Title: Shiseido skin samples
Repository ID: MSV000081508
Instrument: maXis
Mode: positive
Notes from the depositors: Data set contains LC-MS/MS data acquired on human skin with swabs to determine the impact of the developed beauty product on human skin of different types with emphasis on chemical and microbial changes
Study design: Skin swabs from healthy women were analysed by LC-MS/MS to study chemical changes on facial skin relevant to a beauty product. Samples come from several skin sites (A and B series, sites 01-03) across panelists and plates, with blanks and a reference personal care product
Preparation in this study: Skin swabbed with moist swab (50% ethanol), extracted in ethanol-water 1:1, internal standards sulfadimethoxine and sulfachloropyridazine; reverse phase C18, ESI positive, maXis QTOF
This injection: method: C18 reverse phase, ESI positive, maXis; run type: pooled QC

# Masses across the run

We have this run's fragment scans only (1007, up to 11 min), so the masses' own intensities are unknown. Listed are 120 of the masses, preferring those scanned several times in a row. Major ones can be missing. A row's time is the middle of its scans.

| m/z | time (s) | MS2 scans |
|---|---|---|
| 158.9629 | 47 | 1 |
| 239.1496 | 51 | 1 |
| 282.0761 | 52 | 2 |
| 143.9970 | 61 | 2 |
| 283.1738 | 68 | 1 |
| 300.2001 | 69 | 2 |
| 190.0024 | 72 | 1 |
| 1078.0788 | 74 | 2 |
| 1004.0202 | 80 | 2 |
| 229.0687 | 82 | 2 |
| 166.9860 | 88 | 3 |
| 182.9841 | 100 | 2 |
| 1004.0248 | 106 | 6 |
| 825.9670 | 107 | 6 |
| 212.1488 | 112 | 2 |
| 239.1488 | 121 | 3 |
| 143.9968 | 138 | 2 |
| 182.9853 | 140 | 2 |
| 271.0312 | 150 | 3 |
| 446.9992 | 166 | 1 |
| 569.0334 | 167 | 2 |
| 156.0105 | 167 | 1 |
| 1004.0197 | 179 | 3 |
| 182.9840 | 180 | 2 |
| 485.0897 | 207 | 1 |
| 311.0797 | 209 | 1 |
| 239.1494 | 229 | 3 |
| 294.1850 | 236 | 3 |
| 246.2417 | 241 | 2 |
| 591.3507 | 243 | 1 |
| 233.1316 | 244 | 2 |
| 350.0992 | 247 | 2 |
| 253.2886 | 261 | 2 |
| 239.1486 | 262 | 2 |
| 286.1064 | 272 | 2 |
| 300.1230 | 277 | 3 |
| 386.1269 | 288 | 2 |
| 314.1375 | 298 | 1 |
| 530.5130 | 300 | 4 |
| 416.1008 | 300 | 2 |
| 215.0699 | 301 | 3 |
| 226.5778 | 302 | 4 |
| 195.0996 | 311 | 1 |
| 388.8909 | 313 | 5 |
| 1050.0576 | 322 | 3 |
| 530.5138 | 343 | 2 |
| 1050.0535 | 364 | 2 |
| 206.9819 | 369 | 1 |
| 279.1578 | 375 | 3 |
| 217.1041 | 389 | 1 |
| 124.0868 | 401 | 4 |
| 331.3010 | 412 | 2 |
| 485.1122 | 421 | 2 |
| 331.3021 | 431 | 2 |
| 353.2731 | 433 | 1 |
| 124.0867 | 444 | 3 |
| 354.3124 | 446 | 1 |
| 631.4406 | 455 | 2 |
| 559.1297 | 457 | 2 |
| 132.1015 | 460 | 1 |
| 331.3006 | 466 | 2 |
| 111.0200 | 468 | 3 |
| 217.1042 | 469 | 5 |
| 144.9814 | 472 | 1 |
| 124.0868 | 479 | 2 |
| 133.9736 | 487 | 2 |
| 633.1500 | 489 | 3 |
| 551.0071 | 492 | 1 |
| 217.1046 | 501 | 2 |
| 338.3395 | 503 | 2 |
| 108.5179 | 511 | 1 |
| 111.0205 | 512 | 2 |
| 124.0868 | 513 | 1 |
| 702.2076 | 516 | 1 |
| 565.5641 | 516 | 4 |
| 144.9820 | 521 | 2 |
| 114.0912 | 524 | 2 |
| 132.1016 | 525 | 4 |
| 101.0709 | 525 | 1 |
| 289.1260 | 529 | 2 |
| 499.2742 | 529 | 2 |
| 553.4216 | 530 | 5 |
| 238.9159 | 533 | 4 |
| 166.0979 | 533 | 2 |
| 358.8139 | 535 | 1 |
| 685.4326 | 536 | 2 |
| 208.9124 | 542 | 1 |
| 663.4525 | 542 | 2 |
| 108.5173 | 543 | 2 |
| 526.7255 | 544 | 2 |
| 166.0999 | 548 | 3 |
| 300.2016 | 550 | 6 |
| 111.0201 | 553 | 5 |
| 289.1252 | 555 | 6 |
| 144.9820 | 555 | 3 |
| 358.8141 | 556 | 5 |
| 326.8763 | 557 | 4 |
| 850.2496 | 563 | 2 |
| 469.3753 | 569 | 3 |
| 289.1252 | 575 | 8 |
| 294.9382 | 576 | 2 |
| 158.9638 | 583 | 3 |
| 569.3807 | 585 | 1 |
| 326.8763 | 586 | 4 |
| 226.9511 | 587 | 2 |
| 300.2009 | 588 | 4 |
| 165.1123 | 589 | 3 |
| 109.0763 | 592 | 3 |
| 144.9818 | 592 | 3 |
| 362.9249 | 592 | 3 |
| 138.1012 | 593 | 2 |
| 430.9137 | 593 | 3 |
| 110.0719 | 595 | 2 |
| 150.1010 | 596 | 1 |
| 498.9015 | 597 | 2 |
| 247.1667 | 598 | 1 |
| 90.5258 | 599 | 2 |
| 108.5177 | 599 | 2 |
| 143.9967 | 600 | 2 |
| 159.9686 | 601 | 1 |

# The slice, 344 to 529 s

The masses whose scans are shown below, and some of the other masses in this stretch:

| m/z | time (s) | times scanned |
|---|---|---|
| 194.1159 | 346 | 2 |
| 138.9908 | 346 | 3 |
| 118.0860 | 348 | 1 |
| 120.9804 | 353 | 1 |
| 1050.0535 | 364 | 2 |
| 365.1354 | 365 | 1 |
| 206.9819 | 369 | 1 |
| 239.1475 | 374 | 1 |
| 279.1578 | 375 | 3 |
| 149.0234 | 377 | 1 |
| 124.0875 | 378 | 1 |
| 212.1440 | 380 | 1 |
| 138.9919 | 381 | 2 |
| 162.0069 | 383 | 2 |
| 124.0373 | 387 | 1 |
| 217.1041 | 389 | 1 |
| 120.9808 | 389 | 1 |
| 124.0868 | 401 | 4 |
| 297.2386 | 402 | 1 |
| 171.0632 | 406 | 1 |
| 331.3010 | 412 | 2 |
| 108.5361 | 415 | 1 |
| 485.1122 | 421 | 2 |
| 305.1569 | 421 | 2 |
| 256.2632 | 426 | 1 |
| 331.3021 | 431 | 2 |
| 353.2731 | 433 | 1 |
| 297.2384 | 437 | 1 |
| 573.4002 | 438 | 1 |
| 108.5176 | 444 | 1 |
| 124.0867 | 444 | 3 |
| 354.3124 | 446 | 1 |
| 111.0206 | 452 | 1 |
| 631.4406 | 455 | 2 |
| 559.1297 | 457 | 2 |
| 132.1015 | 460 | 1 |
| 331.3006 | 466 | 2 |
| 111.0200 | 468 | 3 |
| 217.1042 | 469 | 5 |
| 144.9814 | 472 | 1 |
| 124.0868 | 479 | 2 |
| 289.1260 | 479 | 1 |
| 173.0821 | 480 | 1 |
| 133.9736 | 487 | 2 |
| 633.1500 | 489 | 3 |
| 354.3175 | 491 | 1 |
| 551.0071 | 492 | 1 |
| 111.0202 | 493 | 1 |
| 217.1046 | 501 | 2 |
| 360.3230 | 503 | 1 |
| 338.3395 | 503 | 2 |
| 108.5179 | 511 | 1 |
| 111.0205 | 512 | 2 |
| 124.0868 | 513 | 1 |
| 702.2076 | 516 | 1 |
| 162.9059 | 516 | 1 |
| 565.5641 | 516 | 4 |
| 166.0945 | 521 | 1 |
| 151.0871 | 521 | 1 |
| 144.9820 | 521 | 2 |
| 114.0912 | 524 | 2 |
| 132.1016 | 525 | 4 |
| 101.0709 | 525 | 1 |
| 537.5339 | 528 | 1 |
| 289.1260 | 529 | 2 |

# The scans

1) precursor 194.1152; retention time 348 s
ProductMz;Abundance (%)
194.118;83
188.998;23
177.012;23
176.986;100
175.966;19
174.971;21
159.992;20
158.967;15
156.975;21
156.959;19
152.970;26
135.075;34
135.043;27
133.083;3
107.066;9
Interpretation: Likely inorganic or metal-containing ion. A better scan would help confirm this. Estimated probability 0.75.

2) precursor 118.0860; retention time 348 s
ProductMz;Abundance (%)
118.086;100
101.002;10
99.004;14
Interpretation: Ion formula probably C5H12NO2+. A better scan would help confirm this.

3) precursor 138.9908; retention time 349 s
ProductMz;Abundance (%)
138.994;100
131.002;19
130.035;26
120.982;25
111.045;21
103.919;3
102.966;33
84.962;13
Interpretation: Likely calcium adduct ion: CaCH7O5+. A better scan would help confirm this. Estimated probability 0.81.

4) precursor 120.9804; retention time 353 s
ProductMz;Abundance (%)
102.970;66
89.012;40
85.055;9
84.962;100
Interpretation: Likely calcium adduct ion: CaCH5O4+. A better scan would help confirm this. Estimated probability 0.80.

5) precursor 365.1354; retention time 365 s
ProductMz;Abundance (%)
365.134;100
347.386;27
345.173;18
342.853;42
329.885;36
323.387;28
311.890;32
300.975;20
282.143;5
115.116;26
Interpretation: Ion formula probably C20H22NaO5+. Another ion of the same compound would help confirm this. Much of the strong signal is not assigned to this ion.

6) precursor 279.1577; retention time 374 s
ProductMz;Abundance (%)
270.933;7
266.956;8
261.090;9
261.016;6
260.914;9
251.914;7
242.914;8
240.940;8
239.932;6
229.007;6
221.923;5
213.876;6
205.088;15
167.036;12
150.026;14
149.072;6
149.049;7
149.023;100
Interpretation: Ion C16H23O4+, likely [M+H]+ of C16H22O4; structure open. Estimated probability 0.88.
Candidates for C16H22O4 [M+H]+, with the chance of each: Dibutyl phthalate, CCCCOC(=O)c1ccccc1C(=O)OCCCC: 0.10 | Diisobutyl phthalate, CC(C)COC(=O)c1ccccc1C(=O)OCC(C)C: 0.03 | Dibutyl terephthalate, CCCCOC(=O)c1ccc(C(=O)OCCCC)cc1: 0.03 | something else: 0.84
Peak assignments: 149.023: C8H5O3+ | 205.088: C12H13O3+ (C4H10O lost)

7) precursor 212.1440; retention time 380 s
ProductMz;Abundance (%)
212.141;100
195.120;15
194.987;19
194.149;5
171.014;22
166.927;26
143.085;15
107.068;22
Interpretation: Ion formula probably C15H18N+. A better scan would help confirm this.

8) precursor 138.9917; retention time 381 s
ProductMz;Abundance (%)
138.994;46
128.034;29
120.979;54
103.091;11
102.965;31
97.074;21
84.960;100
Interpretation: Likely inorganic or metal-containing ion. Estimated probability 0.80.

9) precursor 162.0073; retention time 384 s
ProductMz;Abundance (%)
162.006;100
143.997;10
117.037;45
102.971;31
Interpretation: Likely inorganic or metal-containing ion. A better scan would help confirm this. Estimated probability 0.74.

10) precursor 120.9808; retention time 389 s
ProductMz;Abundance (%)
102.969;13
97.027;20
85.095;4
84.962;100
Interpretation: Likely inorganic or metal-containing ion. A better scan would help confirm this. Estimated probability 0.72.

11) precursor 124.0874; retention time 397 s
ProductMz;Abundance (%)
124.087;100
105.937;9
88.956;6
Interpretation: Ion formula probably C6H10N3+. A better scan would help confirm this.

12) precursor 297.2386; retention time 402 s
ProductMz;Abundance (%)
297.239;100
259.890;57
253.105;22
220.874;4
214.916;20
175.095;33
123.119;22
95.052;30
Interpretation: Ion formula C16H34NaO3+; adduct and structure open. Another ion of the same compound would help confirm this. Much of the strong signal is not assigned to this ion.

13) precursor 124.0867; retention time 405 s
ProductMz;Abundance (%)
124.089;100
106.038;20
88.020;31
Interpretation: Ion formula probably C6H10N3+. A better scan would help confirm this.

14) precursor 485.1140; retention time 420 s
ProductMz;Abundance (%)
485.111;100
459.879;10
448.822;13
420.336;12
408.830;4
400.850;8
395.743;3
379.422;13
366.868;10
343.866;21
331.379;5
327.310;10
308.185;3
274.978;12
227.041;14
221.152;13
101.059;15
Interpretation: Ion formula probably C23H21F3N2NaO3S+. Another ion of the same compound would help confirm this.

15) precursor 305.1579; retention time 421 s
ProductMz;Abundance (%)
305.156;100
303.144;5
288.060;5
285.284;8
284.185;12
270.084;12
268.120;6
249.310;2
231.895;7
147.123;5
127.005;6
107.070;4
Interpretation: Fragments with one fitting formula: 147.123 C5H15N4O+, 107.070 C4H11O3+.

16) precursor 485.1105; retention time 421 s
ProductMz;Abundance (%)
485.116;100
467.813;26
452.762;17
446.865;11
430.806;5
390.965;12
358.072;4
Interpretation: Ion formula probably C23H21F3N2NaO3S+. Another ion of the same compound would help confirm this.

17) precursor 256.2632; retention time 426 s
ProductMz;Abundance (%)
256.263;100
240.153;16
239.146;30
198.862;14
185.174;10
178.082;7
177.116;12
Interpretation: Ion formula probably C16H34NO+. A better scan would help confirm this.

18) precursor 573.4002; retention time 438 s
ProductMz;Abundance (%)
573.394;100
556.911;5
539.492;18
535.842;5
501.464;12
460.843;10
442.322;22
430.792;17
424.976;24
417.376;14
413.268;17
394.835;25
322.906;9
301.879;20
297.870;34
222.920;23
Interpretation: Ion formula C29H58NaO9+; adduct and structure open. Another ion of the same compound would help confirm this. Much of the strong signal is not assigned to this ion.

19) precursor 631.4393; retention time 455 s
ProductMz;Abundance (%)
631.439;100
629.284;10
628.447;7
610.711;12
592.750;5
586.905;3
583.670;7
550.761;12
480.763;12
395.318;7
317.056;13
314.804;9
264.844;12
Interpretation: Ion formula probably C32H64NaO10+. Another ion of the same compound would help confirm this.

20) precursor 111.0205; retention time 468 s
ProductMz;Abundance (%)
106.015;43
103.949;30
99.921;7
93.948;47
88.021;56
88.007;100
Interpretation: Ion formula probably C2H8O3P+. A better scan would help confirm this. Much of the strong signal is not assigned to this ion.

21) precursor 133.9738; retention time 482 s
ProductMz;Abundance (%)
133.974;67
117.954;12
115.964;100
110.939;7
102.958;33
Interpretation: Ion C3H4NOS2+, likely [M+H]+ of C3H3NOS2; structure open. A better scan would help confirm this. Estimated probability 0.71.
Peak assignments: 115.964: C3H2NS2+ (H2O lost) | 133.974: C3H4NOS2+ precursor

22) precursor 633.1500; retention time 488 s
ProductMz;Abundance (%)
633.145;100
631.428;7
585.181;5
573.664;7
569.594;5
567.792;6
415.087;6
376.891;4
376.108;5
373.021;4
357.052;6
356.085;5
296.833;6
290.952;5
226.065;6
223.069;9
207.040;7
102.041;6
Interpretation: Ion formula probably C27H30NaO16+. A better scan would help confirm this.

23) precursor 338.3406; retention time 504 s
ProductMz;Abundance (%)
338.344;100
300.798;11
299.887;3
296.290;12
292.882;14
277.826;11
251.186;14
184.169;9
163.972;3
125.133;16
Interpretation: Ion formula C22H44NO+; adduct and structure open. A better scan would help confirm this.

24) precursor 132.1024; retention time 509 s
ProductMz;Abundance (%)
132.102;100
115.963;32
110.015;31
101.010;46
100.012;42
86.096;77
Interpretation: Ion C6H14NO2+, likely [M+H]+ of C6H13NO2; structure open.

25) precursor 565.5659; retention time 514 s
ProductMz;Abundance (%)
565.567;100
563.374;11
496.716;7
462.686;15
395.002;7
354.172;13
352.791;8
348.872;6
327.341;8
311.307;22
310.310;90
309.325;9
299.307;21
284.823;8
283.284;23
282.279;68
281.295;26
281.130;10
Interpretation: [M+H]+ of C36H72N2O2; probably N-[2-(hexadecanoylamino)ethyl]octadecanamide, CCCCCCCCCCCCCCCCCC(=O)NCCNC(=O)CCCCCCCCCCCCCCC or a near isomer. Estimated probability 0.71.
Peak assignments: 281.295: C18H37N2+ | 282.279: C18H36NO+ | 299.307: C18H39N2O+ | 309.325: C20H41N2+ | 310.310: C20H40NO+ | 311.307: C19H39N2O+ | 327.341: C20H43N2O+ | 565.567: C36H73N2O2+ precursor

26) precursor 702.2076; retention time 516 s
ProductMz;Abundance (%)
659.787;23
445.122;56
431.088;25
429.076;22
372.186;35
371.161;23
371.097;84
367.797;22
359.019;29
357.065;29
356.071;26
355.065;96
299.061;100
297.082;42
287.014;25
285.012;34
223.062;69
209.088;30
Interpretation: Likely siloxane background ion. A better scan would help confirm this. Estimated probability 0.87.

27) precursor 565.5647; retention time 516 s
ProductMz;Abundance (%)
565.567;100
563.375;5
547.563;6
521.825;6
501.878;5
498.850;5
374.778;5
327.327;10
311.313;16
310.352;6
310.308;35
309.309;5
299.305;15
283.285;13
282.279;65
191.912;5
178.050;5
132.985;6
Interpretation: [M+H]+ of C36H72N2O2; probably N-[2-(hexadecanoylamino)ethyl]octadecanamide, CCCCCCCCCCCCCCCCCC(=O)NCCNC(=O)CCCCCCCCCCCCCCC or a near isomer. A better scan would help confirm this. Estimated probability 0.74.
Peak assignments: 282.279: C18H36NO+ | 299.305: C18H39N2O+ | 310.308: C20H40NO+ | 327.327: C21H43O2+ | 547.563: C36H71N2O+ (H2O lost) | 565.567: C36H73N2O2+ precursor

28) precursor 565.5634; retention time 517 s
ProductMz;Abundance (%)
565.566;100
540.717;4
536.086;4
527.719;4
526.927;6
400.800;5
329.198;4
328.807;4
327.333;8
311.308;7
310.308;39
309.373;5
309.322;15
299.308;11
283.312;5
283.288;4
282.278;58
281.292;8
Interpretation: [M+H]+ of C36H72N2O2; probably N-[2-(hexadecanoylamino)ethyl]octadecanamide, CCCCCCCCCCCCCCCCCC(=O)NCCNC(=O)CCCCCCCCCCCCCCC or a near isomer. Estimated probability 0.74. Class: Fatty Acyls. A better scan would help confirm this.
Peak assignments: 282.278: C18H36NO+ | 283.312: C18H39N2+ | 299.308: C18H39N2O+ | 310.308: C20H40NO+ | 311.308: C19H39N2O+ | 565.566: C36H73N2O2+ precursor

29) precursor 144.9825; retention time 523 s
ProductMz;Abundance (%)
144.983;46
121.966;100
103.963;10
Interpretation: Ion formula probably C5H2N2NaS+. A better scan would help confirm this. Much of the strong signal is not assigned to this ion.

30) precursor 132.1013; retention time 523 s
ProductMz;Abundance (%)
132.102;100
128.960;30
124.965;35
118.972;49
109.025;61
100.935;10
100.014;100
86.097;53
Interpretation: Ion formula probably C6H14NO2+. Much of the strong signal is not assigned to this ion.

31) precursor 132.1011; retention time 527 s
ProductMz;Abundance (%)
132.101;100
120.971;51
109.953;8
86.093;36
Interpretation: Ion formula probably C6H14NO2+.

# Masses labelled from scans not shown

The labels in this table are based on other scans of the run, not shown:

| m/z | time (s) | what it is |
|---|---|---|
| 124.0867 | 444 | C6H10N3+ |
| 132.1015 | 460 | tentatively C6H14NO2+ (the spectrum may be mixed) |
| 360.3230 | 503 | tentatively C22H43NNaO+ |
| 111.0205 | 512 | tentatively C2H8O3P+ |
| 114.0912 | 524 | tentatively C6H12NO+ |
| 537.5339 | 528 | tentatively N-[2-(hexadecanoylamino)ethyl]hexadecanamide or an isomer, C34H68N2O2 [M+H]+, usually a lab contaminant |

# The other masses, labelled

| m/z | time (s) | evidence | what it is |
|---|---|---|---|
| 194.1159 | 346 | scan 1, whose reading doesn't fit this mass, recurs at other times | unknown (perhaps background, or a peak's tail) |
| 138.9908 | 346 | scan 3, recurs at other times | probably a calcium adduct ion (perhaps background, or a peak's tail) |
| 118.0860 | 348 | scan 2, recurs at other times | tentatively C5H12NO2+ (perhaps background, or a peak's tail) |
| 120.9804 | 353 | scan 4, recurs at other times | probably a calcium adduct ion (perhaps background, or a peak's tail) |
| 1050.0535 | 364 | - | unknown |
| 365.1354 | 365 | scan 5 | tentatively C20H22NaO5+ (the spectrum may be mixed) |
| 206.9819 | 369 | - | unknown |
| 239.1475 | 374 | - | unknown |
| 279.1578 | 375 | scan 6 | probably C16H22O4 [M+H]+ |
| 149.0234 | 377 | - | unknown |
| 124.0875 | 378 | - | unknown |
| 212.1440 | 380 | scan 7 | tentatively C15H18N+ |
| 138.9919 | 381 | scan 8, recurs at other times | probably an inorganic or metal-containing ion (perhaps background, or a peak's tail) |
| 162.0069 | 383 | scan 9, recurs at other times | probably an inorganic or metal-containing ion (perhaps background, or a peak's tail) |
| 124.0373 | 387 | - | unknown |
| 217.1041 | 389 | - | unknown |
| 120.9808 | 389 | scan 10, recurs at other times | probably an inorganic or metal-containing ion (perhaps background, or a peak's tail) |
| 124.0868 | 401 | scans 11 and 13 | tentatively C6H10N3+ |
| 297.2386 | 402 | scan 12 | probably C16H34NaO3+ (the spectrum may be mixed) |
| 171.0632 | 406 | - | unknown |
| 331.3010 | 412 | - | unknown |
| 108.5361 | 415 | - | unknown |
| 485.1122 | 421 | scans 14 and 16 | tentatively C23H21F3N2NaO3S+ |
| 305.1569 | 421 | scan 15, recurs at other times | unknown (perhaps background, or a peak's tail) |
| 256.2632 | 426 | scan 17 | tentatively C16H34NO+ |
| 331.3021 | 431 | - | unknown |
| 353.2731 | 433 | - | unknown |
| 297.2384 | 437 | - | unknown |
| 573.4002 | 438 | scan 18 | probably C29H58NaO9+ (the spectrum may be mixed) |
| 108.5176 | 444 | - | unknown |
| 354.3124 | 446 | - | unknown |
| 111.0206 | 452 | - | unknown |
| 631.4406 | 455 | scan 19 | tentatively C32H64NaO10+ |
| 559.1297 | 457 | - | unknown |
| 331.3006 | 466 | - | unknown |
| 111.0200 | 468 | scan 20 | tentatively C2H8O3P+ (the spectrum may be mixed) |
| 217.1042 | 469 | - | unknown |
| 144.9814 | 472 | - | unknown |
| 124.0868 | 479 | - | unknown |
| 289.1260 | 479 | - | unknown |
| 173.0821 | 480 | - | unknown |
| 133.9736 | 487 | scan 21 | probably C3H3NOS2 [M+H]+ |
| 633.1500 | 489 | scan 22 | tentatively C27H30NaO16+ |
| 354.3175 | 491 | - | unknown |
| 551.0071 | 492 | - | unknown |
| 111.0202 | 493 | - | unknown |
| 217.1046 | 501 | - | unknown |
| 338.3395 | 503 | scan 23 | probably C22H44NO+ |
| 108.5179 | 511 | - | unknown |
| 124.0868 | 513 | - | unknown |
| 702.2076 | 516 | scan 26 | probably a siloxane background ion |
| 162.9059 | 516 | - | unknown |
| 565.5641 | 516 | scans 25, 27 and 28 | likely N-[2-(hexadecanoylamino)ethyl]octadecanamide or an isomer, C36H72N2O2 [M+H]+, usually a lab contaminant |
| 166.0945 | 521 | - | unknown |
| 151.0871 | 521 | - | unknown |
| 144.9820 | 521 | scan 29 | tentatively C5H2N2NaS+ (the spectrum may be mixed) |
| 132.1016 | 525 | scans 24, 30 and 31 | probably C6H13NO2 [M+H]+ |
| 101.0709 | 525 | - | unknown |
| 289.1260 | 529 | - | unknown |